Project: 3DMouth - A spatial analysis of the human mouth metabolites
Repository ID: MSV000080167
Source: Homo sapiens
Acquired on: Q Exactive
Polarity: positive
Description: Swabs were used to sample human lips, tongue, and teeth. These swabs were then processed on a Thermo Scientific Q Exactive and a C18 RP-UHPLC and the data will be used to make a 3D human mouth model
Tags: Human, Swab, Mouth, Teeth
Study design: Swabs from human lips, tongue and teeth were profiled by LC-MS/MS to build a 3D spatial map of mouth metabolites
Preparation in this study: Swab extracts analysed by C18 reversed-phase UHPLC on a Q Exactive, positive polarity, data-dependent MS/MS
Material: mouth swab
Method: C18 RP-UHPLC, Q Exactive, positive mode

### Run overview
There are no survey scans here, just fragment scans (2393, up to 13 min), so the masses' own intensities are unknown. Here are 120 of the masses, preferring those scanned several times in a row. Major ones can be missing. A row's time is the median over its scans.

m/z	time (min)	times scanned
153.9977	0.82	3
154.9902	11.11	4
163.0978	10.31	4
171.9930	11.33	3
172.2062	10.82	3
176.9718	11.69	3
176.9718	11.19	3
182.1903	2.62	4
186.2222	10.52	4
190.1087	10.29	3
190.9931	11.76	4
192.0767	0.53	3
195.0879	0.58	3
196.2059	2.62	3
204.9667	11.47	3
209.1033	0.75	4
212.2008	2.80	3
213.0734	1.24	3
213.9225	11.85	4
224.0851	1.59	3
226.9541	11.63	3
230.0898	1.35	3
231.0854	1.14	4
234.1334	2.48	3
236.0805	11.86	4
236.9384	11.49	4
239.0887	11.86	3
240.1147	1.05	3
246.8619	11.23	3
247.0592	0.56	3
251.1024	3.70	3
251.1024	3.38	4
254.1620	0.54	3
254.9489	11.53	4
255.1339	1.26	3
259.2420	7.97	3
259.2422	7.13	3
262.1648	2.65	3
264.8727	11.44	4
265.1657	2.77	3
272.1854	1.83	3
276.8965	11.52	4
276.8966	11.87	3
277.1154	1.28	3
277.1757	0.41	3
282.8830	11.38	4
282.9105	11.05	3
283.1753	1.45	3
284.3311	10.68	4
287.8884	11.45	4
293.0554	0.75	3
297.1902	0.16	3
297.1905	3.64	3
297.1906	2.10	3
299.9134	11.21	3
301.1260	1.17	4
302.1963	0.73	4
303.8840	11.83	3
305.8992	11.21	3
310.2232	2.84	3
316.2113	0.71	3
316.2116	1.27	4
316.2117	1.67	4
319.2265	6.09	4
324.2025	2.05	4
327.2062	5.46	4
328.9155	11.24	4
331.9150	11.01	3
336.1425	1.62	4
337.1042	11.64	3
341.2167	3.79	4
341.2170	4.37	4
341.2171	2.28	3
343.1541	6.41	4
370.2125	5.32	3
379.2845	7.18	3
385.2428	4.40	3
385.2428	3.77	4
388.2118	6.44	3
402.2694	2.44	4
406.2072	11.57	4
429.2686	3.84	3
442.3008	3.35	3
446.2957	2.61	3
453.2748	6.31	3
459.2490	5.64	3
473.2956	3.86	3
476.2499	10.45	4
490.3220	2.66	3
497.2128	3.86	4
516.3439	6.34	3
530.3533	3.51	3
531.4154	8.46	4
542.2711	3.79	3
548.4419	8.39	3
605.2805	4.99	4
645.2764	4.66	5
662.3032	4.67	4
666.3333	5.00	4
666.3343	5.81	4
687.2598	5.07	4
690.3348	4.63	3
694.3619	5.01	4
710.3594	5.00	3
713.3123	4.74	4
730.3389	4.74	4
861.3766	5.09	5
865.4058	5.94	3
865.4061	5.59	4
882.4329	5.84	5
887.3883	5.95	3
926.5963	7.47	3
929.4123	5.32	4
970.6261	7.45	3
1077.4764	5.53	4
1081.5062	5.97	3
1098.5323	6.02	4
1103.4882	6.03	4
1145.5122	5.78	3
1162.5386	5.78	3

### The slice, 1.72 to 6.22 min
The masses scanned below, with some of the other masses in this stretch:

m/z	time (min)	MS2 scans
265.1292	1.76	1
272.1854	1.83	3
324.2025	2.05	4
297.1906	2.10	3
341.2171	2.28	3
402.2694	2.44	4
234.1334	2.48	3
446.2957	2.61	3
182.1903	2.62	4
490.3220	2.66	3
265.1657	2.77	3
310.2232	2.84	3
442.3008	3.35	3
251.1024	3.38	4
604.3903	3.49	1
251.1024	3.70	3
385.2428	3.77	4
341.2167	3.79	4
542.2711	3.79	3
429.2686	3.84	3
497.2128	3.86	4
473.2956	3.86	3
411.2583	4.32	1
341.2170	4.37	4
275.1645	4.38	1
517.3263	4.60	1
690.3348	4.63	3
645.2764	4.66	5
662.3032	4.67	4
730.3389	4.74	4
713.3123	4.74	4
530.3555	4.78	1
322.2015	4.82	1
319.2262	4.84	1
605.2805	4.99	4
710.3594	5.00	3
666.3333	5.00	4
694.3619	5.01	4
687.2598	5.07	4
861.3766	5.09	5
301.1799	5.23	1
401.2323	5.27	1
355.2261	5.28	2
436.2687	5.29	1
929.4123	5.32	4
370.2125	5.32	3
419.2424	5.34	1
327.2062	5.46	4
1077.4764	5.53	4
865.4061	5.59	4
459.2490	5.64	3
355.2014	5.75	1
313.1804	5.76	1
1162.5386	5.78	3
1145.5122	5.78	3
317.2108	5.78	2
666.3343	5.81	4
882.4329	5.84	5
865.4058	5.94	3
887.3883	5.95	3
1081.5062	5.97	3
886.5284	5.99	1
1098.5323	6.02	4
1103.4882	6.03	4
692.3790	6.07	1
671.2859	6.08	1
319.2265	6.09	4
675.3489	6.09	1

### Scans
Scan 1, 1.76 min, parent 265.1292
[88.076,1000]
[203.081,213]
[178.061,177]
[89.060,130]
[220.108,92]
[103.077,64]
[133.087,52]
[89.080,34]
Likely formula C12H16N4O3 ([M+H]+, ion C12H17N4O3+).
Ranked candidates for C12H16N4O3 [M+H]+: NC(=O)Nc1cccc(NC(=O)N2CCOCC2)c1 (in silico) (10%); NC(=O)Nc1ccc(NC(=O)N2CCOCC2)cc1 (in silico) (3%); not listed (87%)
Peaks: 88.076 = C4H10NO+; 103.077 = C5H11O2+; 178.061 = C8H8N3O2+ (loss of C4H9NO); 203.081 = C11H11N2O2+ (loss of CH6N2O); 220.108 = C11H14N3O2+ (loss of CH3NO)

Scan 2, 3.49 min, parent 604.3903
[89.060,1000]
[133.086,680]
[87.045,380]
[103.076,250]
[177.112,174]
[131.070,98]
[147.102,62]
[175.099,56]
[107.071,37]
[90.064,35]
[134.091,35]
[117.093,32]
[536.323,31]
Likely formula C27H54O13 ([M+NH4]+, ion C27H58NO13+).
Ranked candidates for C27H54O13 [M+NH4]+: CC(C)(C)OC(=O)CCOCCOCCOCCOCCOCCOCCOCCOCCOCCOCCO (29%); C=CCOCCOCCOCCOCCOCCOCCOCCOCCOCCOCCOCCOCCO (14%); COC(=O)CCOCCOCCOCCOCCOCCOCCOCCOCCOCCOCCOC(C)C (8%); not listed (49%)
Peaks: 87.045 = C4H7O2+; 89.060 = C4H9O2+; 103.076 = C5H11O2+; 131.070 = C6H11O3+; 133.086 = C6H13O3+; 147.102 = C7H15O3+; 177.112 = C8H17O4+

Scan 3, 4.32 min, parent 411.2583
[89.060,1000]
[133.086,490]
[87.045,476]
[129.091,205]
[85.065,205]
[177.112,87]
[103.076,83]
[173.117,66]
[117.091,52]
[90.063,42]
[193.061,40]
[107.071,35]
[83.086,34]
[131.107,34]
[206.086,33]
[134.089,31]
Likely formula C19H38O9 ([M+H]+, ion C19H39O9+). Likely class: Organooxygen compounds.
Ranked candidates for C19H38O9 [M+H]+: C=CCOCCOCCOCCOCCOCCOCCOCCOCCO (41%); C=C(C)OCCOCCOCCOCCOCCOCCOCCOCCO (5%); not listed (54%)
Peaks: 85.065 = C5H9O+; 87.045 = C4H7O2+; 89.060 = C4H9O2+; 103.076 = C5H11O2+; 117.091 = C6H13O2+; 129.091 = C7H13O2+; 133.086 = C6H13O3+; 173.117 = C9H17O3+; 177.112 = C8H17O4+

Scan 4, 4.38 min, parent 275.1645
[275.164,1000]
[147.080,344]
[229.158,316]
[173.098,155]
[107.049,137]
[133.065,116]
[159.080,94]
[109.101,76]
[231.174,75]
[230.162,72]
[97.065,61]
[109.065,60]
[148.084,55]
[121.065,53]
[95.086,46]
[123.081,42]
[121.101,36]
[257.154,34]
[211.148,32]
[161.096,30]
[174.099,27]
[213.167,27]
Tentatively Podocarpic acid, CC1(C(=O)O)CCCC2(C)c3cc(O)ccc3CCC12 (C17H22O3, [M+H]+).
Ranked candidates for C17H22O3 [M+H]+: Podocarpic acid, CC1(C(=O)O)CCCC2(C)c3cc(O)ccc3CCC12 (53%); 13-Hydroxy-8,11,13-podocarpatrien-18-oic acid, CC1(C(=O)O)CCCC2(C)c3ccc(O)cc3CCC12 (16%); not listed (31%)
Peaks: 95.086 = C7H11+; 97.065 = C6H9O+; 107.049 = C7H7O+; 109.065 = C7H9O+; 109.101 = C8H13+; 121.065 = C8H9O+; 121.101 = C9H13+; 123.081 = C8H11O+; 133.065 = C9H9O+; 147.080 = C10H11O+; 159.080 = C11H11O+; 161.096 = C11H13O+; 211.148 = C16H19+ (loss of CH2O2 + H2O); 229.158 = C16H21O+ (loss of CH2O2); 231.174 = C16H23O+ (loss of CO2); 257.154 = C17H21O2+ (loss of H2O); 275.164 = precursor

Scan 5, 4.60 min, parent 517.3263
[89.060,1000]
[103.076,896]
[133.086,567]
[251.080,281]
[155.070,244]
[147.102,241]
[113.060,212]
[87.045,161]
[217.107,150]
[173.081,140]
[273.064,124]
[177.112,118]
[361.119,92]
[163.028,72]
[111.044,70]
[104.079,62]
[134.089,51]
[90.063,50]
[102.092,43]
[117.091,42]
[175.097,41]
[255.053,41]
Tentatively COCCOCCOCCOCCOCCOCCOCCOCCOCCOCCOCCO or a related isomer (C23H48O12, [M+H]+). Likely class: Organooxygen compounds.
Ranked candidates for C23H48O12 [M+H]+: COCCOCCOCCOCCOCCOCCOCCOCCOCCOCCOCCO (36%); not listed (64%)
Peaks: 87.045 = C4H7O2+; 89.060 = C4H9O2+; 103.076 = C5H11O2+; 111.044 = C6H7O2+; 113.060 = C6H9O2+; 117.091 = C6H13O2+; 133.086 = C6H13O3+; 147.102 = C7H15O3+; 173.081 = C8H13O4+; 175.097 = C8H15O4+; 177.112 = C8H17O4+; 217.107 = C10H17O5+

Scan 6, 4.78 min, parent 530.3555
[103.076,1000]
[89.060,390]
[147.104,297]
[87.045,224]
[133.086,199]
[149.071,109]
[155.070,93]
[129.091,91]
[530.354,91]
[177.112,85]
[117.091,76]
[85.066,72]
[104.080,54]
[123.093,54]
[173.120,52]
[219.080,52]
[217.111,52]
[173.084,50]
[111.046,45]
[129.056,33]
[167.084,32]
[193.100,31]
The ion is C24H52NO11+.
Peaks: 85.066 = C5H9O+; 87.045 = C4H7O2+; 89.060 = C4H9O2+; 103.076 = C5H11O2+; 117.091 = C6H13O2+; 129.091 = C7H13O2+; 133.086 = C6H13O3+; 177.112 = C8H17O4+; 219.080 = C16H11O+; 530.354 = precursor

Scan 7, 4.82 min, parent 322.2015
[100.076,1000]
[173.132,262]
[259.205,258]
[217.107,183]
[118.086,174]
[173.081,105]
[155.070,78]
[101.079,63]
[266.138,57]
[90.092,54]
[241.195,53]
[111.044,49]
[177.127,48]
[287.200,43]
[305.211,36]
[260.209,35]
Likely formula C18H27NO4 ([M+H]+, ion C18H28NO4+).
Peaks: 90.092 = C4H12NO+; 100.076 = C5H10NO+; 111.044 = C6H7O2+; 118.086 = C5H12NO2+; 173.081 = C8H13O4+; 173.132 = C13H17+; 177.127 = C12H17O+; 266.138 = C14H20NO4+ (loss of C4H8)

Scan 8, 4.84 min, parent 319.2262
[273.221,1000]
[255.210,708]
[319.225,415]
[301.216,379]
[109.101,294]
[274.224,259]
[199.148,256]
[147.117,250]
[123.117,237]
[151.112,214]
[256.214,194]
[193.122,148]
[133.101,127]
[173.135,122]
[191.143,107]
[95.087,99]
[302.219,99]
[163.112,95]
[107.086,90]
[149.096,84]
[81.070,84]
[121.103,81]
The ion is C20H31O3+. Likely class: Prenol lipids.
Peaks: 81.070 = C6H9+; 107.086 = C8H11+; 109.101 = C8H13+; 123.117 = C9H15+; 133.101 = C10H13+; 147.117 = C11H15+; 149.096 = C10H13O+; 151.112 = C10H15O+; 163.112 = C11H15O+; 191.143 = C13H19O+; 193.122 = C12H17O2+; 199.148 = C15H19+; 255.210 = C19H27+ (loss of CH2O2 + H2O); 273.221 = C19H29O+ (loss of CH2O2); 301.216 = C20H29O2+ (loss of H2O); 319.225 = precursor

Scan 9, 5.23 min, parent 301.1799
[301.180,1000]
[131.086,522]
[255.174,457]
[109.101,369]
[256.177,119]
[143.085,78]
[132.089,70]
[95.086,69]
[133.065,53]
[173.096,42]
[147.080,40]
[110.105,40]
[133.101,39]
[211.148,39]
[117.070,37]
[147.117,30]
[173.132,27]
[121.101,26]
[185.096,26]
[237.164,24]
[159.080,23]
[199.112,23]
The ion is C19H25O3+. Likely class: Prenol lipids.
Peaks: 95.086 = C7H11+; 109.101 = C8H13+; 117.070 = C9H9+; 121.101 = C9H13+; 131.086 = C10H11+; 133.065 = C9H9O+; 133.101 = C10H13+; 143.085 = C11H11+; 147.080 = C10H11O+; 147.117 = C11H15+; 159.080 = C11H11O+; 173.096 = C12H13O+; 173.132 = C13H17+; 185.096 = C13H13O+; 199.112 = C14H15O+; 211.148 = C16H19+ (loss of C3H6O3); 237.164 = C18H21+ (loss of CH2O2 + H2O); 255.174 = C18H23O+ (loss of CH2O2); 301.180 = precursor

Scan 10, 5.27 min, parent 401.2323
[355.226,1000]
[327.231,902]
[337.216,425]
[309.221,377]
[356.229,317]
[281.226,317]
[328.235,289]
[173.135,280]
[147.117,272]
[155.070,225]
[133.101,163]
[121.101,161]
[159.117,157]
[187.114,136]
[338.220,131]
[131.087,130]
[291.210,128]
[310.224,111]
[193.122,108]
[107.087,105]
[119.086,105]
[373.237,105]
Best ion formula, uncertain: C24H33O5+.
Peaks: 107.087 = C8H11+; 119.086 = C9H11+; 121.101 = C9H13+; 133.101 = C10H13+; 147.117 = C11H15+; 159.117 = C12H15+; 193.122 = C12H17O2+; 281.226 = C21H29+; 291.210 = C22H27+; 309.221 = C22H29O+ (loss of C2H4O4); 327.231 = C22H31O2+ (loss of C2H2O3); 337.216 = C23H29O2+ (loss of CH2O2 + H2O); 355.226 = C23H31O3+ (loss of CH2O2); 373.237 = C23H33O4+ (loss of CO)

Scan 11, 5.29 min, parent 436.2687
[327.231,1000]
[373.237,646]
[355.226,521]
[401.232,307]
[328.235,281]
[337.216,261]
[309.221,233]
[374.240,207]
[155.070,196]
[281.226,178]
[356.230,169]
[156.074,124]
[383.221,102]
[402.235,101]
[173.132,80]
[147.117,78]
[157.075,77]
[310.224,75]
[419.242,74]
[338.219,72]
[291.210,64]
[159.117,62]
Likely formula C24H34O6 ([M+NH4]+, ion C24H38NO6+).
Ranked candidates for C24H34O6 [M+NH4]+: CC(C)C1=CC23CCC4C(C)(C(=O)O)CCCC4(C)C2CC1C(C(=O)O)C3C(=O)O (36%); CC(C)C1=CC23CCC4C(C)(C(=O)O)CCCC4(C)C2CC1C(OC=O)C3C(=O)O (6%); CC(C)C12C=C3C(CC4C(C)(C(=O)O)CCCC4(C)C3CC1)C(C(=O)O)C2C(=O)O (4%); not listed (54%)
Peaks: 147.117 = C11H15+; 159.117 = C12H15+; 173.132 = C13H17+; 281.226 = C21H29+; 291.210 = C22H27+; 309.221 = C22H29O+; 327.231 = C22H31O2+; 337.216 = C23H29O2+; 355.226 = C23H31O3+; 373.237 = C23H33O4+ (loss of CH5NO2); 383.221 = C24H31O4+ (loss of 2 H2O + NH3); 401.232 = C24H33O5+ (loss of H2O + NH3); 419.242 = C24H35O6+ (loss of NH3)

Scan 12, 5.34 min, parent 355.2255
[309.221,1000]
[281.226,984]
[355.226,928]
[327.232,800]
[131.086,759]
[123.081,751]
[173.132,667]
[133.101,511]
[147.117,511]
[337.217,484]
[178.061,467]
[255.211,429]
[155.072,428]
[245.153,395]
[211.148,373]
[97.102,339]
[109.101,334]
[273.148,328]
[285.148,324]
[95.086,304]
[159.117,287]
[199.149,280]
The ion is C23H31O3+.
Ranked candidates for C23H30O3 [M+H]+: CC(C)c1ccc2c(c1)CCC1C2(C)CCCC1(C)C1CC(=O)OC1=O (in silico) (10%); not listed (90%)
Peaks: 95.086 = C7H11+; 97.102 = C7H13+; 109.101 = C8H13+; 123.081 = C8H11O+; 131.086 = C10H11+; 133.101 = C10H13+; 147.117 = C11H15+; 159.117 = C12H15+; 173.132 = C13H17+; 199.149 = C15H19+; 211.148 = C16H19+; 245.153 = C16H21O2+; 255.211 = C19H27+; 273.148 = C17H21O3+ (loss of C6H10); 281.226 = C21H29+ (loss of C2H2O3); 285.148 = C18H21O3+ (loss of C5H10); 309.221 = C22H29O+ (loss of CH2O2); 327.232 = C22H31O2+ (loss of CO); 337.217 = C23H29O2+ (loss of H2O); 355.226 = precursor

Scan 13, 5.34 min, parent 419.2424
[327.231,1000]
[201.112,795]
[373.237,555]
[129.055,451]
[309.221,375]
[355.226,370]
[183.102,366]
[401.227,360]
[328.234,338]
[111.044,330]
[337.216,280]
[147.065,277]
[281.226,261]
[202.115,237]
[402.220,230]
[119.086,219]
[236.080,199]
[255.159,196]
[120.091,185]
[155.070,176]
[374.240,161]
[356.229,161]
Appears at about the same time as scan 11, and the two masses fit one molecule, C24H34O6, as [M+NH4]+ there and [M+H]+ here. Tentatively CC(C)C1=CC23CCC4C(C)(C(=O)O)CCCC4(C)C2CC1C(C(=O)O)C3C(=O)O or a related isomer (C24H34O6, [M+H]+).
Ranked candidates for C24H34O6 [M+H]+: CC(C)C1=CC23CCC4C(C)(C(=O)O)CCCC4(C)C2CC1C(C(=O)O)C3C(=O)O (20%); CC(C)C1=CC23CCC4C(C)(C(=O)O)CCCC4(C)C2CC1C(OC=O)C3C(=O)O (4%); not listed (76%)
Peaks: 111.044 = C6H7O2+; 119.086 = C9H11+; 129.055 = C6H9O3+; 147.065 = C6H11O4+; 183.102 = C10H15O3+; 201.112 = C10H17O4+; 255.159 = C14H23O4+; 281.226 = C21H29+; 309.221 = C22H29O+; 327.231 = C22H31O2+ (loss of C2H4O4); 337.216 = C23H29O2+; 355.226 = C23H31O3+ (loss of CH2O2 + H2O); 373.237 = C23H33O4+ (loss of CH2O2)

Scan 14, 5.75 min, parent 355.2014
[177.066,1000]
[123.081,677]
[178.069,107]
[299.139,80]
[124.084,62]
The ion is C21H27N2O3+.
Peaks: 123.081 = C8H11O+; 177.066 = C9H9N2O2+; 299.139 = C17H19N2O3+ (loss of C4H8)

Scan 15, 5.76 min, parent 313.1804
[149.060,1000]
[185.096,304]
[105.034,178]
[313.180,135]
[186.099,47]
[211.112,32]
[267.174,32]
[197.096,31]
The ion is C20H25O3+.
Peaks: 105.034 = C7H5O+; 149.060 = C9H9O2+; 185.096 = C13H13O+; 313.180 = precursor

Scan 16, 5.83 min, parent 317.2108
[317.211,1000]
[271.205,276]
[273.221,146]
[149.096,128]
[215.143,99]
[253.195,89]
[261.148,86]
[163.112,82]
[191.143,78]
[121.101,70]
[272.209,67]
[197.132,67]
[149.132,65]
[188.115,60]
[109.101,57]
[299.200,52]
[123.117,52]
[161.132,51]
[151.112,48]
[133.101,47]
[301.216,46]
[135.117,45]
The ion is C20H29O3+.
Peaks: 109.101 = C8H13+; 121.101 = C9H13+; 123.117 = C9H15+; 133.101 = C10H13+; 135.117 = C10H15+; 149.096 = C10H13O+; 149.132 = C11H17+; 151.112 = C10H15O+; 161.132 = C12H17+; 163.112 = C11H15O+; 191.143 = C13H19O+; 197.132 = C15H17+; 215.143 = C15H19O+; 253.195 = C19H25+ (loss of CH2O2 + H2O); 261.148 = C16H21O3+ (loss of C4H8); 271.205 = C19H27O+ (loss of CH2O2); 273.221 = C19H29O+ (loss of CO2); 299.200 = C20H27O2+ (loss of H2O); 317.211 = precursor

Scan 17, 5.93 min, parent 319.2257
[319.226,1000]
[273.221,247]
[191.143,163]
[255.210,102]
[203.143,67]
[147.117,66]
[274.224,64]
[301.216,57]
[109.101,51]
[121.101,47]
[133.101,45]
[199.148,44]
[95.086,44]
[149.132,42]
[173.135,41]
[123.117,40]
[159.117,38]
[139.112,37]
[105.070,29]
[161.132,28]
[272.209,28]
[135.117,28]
The ion is C20H31O3+. Likely class: Prenol lipids.
Peaks: 95.086 = C7H11+; 105.070 = C8H9+; 109.101 = C8H13+; 121.101 = C9H13+; 123.117 = C9H15+; 133.101 = C10H13+; 135.117 = C10H15+; 139.112 = C9H15O+; 147.117 = C11H15+; 149.132 = C11H17+; 159.117 = C12H15+; 161.132 = C12H17+; 191.143 = C13H19O+; 199.148 = C15H19+; 203.143 = C14H19O+; 255.210 = C19H27+ (loss of CH2O2 + H2O); 273.221 = C19H29O+ (loss of CH2O2); 301.216 = C20H29O2+ (loss of H2O); 319.226 = precursor

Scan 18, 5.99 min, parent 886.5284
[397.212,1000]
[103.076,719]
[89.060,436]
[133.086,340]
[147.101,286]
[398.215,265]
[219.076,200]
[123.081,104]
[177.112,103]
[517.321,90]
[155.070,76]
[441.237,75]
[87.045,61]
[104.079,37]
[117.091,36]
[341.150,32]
Best ion formula, uncertain: C44H76N3O15+.
Peaks: 87.045 = C4H7O2+; 89.060 = C4H9O2+; 103.076 = C5H11O2+; 123.081 = C8H11O+; 133.086 = C6H13O3+; 147.101 = C7H15O3+; 177.112 = C8H17O4+; 219.076 = C11H11N2O3+; 397.212 = C23H29N2O4+

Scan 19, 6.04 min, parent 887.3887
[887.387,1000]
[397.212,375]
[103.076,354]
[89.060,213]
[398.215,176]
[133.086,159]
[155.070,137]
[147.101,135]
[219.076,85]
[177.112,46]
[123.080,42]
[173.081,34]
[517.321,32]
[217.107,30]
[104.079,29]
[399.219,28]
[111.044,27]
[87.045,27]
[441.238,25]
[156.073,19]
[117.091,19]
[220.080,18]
Likely formula C40H64O20 ([M+Na]+, ion C40H64NaO20+). This ion alone may not settle the call.
Peaks: 87.045 = C4H7O2+; 89.060 = C4H9O2+; 103.076 = C5H11O2+; 111.044 = C6H7O2+; 117.091 = C6H13O2+; 123.080 = C8H11O+; 133.086 = C6H13O3+; 147.101 = C7H15O3+; 173.081 = C8H13O4+; 177.112 = C8H17O4+; 887.387 = precursor

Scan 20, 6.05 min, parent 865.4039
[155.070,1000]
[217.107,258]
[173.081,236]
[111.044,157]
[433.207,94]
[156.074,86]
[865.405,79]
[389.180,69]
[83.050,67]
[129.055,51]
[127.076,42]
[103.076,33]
Elutes with scan 19, and together they fit one molecule, C40H64O20, as [M+Na]+ there and [M+H]+ here. So this ion is probably C40H65O20+.
Peaks: 83.050 = C5H7O+; 111.044 = C6H7O2+; 127.076 = C7H11O2+; 129.055 = C6H9O3+; 173.081 = C8H13O4+; 217.107 = C10H17O5+; 389.180 = C18H29O9+; 433.207 = C20H33O10+; 865.405 = precursor

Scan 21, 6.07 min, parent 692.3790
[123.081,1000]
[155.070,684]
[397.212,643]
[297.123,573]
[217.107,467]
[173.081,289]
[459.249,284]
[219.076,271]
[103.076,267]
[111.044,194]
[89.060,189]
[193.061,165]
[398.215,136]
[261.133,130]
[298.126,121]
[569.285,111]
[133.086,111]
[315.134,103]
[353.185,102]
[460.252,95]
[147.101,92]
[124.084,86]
By mass alone: 89.060 C4H9O2+. Commonly read as 89.060 (polyethylene glycol unit), though other structures fit.

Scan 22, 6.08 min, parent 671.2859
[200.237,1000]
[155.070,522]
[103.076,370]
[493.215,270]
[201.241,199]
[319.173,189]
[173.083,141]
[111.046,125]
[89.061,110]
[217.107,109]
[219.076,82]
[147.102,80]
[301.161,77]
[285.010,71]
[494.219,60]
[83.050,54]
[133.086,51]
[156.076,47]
Likely formula C30H48O15 ([M+Na]+, ion C30H48NaO15+). Likely class: Carboxylic acids and derivatives. This ion alone may not settle the call.
Peaks: 83.050 = C5H7O+; 89.061 = C4H9O2+; 103.076 = C5H11O2+; 133.086 = C6H13O3+; 147.102 = C7H15O3+; 217.107 = C10H17O5+; 285.010 = C7H9O12+; 493.215 = C18H37O15+

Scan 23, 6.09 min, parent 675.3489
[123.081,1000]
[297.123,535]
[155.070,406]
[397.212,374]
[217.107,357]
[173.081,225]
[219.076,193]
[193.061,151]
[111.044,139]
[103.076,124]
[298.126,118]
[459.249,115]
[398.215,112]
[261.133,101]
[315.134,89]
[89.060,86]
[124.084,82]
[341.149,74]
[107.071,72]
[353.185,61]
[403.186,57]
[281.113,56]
By mass alone: 107.071 C4H11O3+, 89.060 C4H9O2+.

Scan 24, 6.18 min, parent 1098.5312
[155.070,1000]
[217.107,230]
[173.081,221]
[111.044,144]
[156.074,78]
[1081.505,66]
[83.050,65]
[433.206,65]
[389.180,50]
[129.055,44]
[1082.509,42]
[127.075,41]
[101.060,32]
Likely formula C50H80O25 ([M+NH4]+, ion C50H84NO25+).
Peaks: 83.050 = C5H7O+; 111.044 = C6H7O2+; 127.075 = C7H11O2+; 129.055 = C6H9O3+; 173.081 = C8H13O4+; 217.107 = C10H17O5+; 389.180 = C18H29O9+; 433.206 = C20H33O10+; 1081.505 = C50H81O25+ (loss of NH3); 1082.509 = C49H80NO25+ (loss of CH4)

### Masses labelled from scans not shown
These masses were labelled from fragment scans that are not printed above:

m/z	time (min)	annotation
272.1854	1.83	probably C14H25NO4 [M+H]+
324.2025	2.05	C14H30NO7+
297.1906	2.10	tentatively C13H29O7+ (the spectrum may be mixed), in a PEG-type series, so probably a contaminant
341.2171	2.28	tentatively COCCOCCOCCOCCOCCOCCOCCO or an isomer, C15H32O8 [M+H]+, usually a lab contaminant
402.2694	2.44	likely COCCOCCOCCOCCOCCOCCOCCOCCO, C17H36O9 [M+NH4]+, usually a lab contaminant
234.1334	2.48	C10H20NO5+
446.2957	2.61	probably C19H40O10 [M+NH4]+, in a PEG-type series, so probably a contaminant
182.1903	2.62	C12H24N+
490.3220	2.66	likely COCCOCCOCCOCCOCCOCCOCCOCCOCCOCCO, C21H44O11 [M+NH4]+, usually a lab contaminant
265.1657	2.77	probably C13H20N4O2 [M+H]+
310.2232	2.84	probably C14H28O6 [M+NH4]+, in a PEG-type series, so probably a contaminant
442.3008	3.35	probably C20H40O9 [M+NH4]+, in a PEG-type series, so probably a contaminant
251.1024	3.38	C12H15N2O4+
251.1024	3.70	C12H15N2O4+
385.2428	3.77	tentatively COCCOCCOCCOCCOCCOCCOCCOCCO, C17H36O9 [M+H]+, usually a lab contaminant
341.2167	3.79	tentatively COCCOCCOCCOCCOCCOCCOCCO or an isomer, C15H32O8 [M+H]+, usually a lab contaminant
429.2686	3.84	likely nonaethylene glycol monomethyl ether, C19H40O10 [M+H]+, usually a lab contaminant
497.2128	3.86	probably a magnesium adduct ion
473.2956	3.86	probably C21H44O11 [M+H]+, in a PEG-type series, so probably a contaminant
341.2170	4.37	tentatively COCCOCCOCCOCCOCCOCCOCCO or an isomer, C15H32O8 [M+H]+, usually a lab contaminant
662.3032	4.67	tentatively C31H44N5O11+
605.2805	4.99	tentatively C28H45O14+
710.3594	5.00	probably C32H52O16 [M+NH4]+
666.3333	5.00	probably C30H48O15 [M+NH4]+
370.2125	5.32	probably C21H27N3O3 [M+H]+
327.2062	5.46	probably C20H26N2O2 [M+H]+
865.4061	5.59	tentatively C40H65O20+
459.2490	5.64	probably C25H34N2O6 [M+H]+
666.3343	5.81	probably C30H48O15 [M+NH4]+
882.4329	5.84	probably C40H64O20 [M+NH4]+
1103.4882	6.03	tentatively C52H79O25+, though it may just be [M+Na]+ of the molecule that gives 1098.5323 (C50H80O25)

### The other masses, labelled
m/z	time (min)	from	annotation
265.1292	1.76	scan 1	probably C12H16N4O3 [M+H]+
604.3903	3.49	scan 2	probably C27H54O13 [M+NH4]+, in a PEG-type series, so probably a contaminant
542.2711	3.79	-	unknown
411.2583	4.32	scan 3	probably C19H38O9 [M+H]+
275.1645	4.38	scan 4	tentatively Podocarpic acid, C17H22O3 [M+H]+
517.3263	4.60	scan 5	tentatively COCCOCCOCCOCCOCCOCCOCCOCCOCCOCCOCCO or an isomer, C23H48O12 [M+H]+, usually a lab contaminant
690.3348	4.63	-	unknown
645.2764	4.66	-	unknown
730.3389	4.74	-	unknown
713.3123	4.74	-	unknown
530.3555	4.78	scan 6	C24H52NO11+, in a PEG-type series, so probably a contaminant
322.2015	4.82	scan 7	probably C18H27NO4 [M+H]+
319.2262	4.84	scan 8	C20H31O3+
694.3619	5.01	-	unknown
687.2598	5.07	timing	probably [M+K]+ of the molecule that gives 666.3333 (C30H48O15)
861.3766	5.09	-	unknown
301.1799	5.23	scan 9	C19H25O3+
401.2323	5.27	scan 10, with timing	probably [M+H-H2O]+ of the molecule that gives 419.2424 (C24H34O6)
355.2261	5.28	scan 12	C23H31O3+
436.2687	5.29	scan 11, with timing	probably [M+NH4]+ of the molecule that gives 419.2424 (C24H34O6)
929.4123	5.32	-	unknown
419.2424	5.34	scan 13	tentatively CC(C)C1=CC23CCC4C(C)(C(=O)O)CCCC4(C)C2CC1C(C(=O)O)C3C(=O)O or an isomer, C24H34O6 [M+H]+
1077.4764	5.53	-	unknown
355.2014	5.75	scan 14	C21H27N2O3+
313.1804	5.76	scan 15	C20H25O3+
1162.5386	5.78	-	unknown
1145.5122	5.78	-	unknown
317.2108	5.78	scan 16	C20H29O3+
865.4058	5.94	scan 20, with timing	probably [M+H]+ of the molecule that gives 887.3883 (C40H64O20)
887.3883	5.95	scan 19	probably C40H64O20 [M+Na]+
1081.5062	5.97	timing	probably [M+H]+ of the molecule that gives 1098.5323 (C50H80O25)
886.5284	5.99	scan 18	tentatively C44H76N3O15+
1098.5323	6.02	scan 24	probably C50H80O25 [M+NH4]+
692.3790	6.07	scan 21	unknown
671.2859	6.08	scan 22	probably C30H48O15 [M+Na]+
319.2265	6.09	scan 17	C20H31O3+
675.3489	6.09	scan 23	unknown

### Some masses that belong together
- At 5.00 min, 2 masses probably come from one molecule, C30H48O15: 666.3333 [M+NH4]+ and 687.2598 [M+K]+.
- At 5.34 min, 3 masses probably come from one molecule, tentatively CC(C)C1=CC23CCC4C(C)(C(=O)O)CCCC4(C)C2CC1C(C(=O)O)C3C(=O)O or an isomer (C24H34O6): 419.2424 [M+H]+, 436.2687 [M+NH4]+ and 401.2323 [M+H-H2O]+.
- At 5.95 min, 2 masses probably come from one molecule, C40H64O20: 887.3883 [M+Na]+ and 865.4058 [M+H]+.
- At 6.02 min, 2 masses probably come from one molecule, C50H80O25: 1098.5323 [M+NH4]+ and 1081.5062 [M+H]+.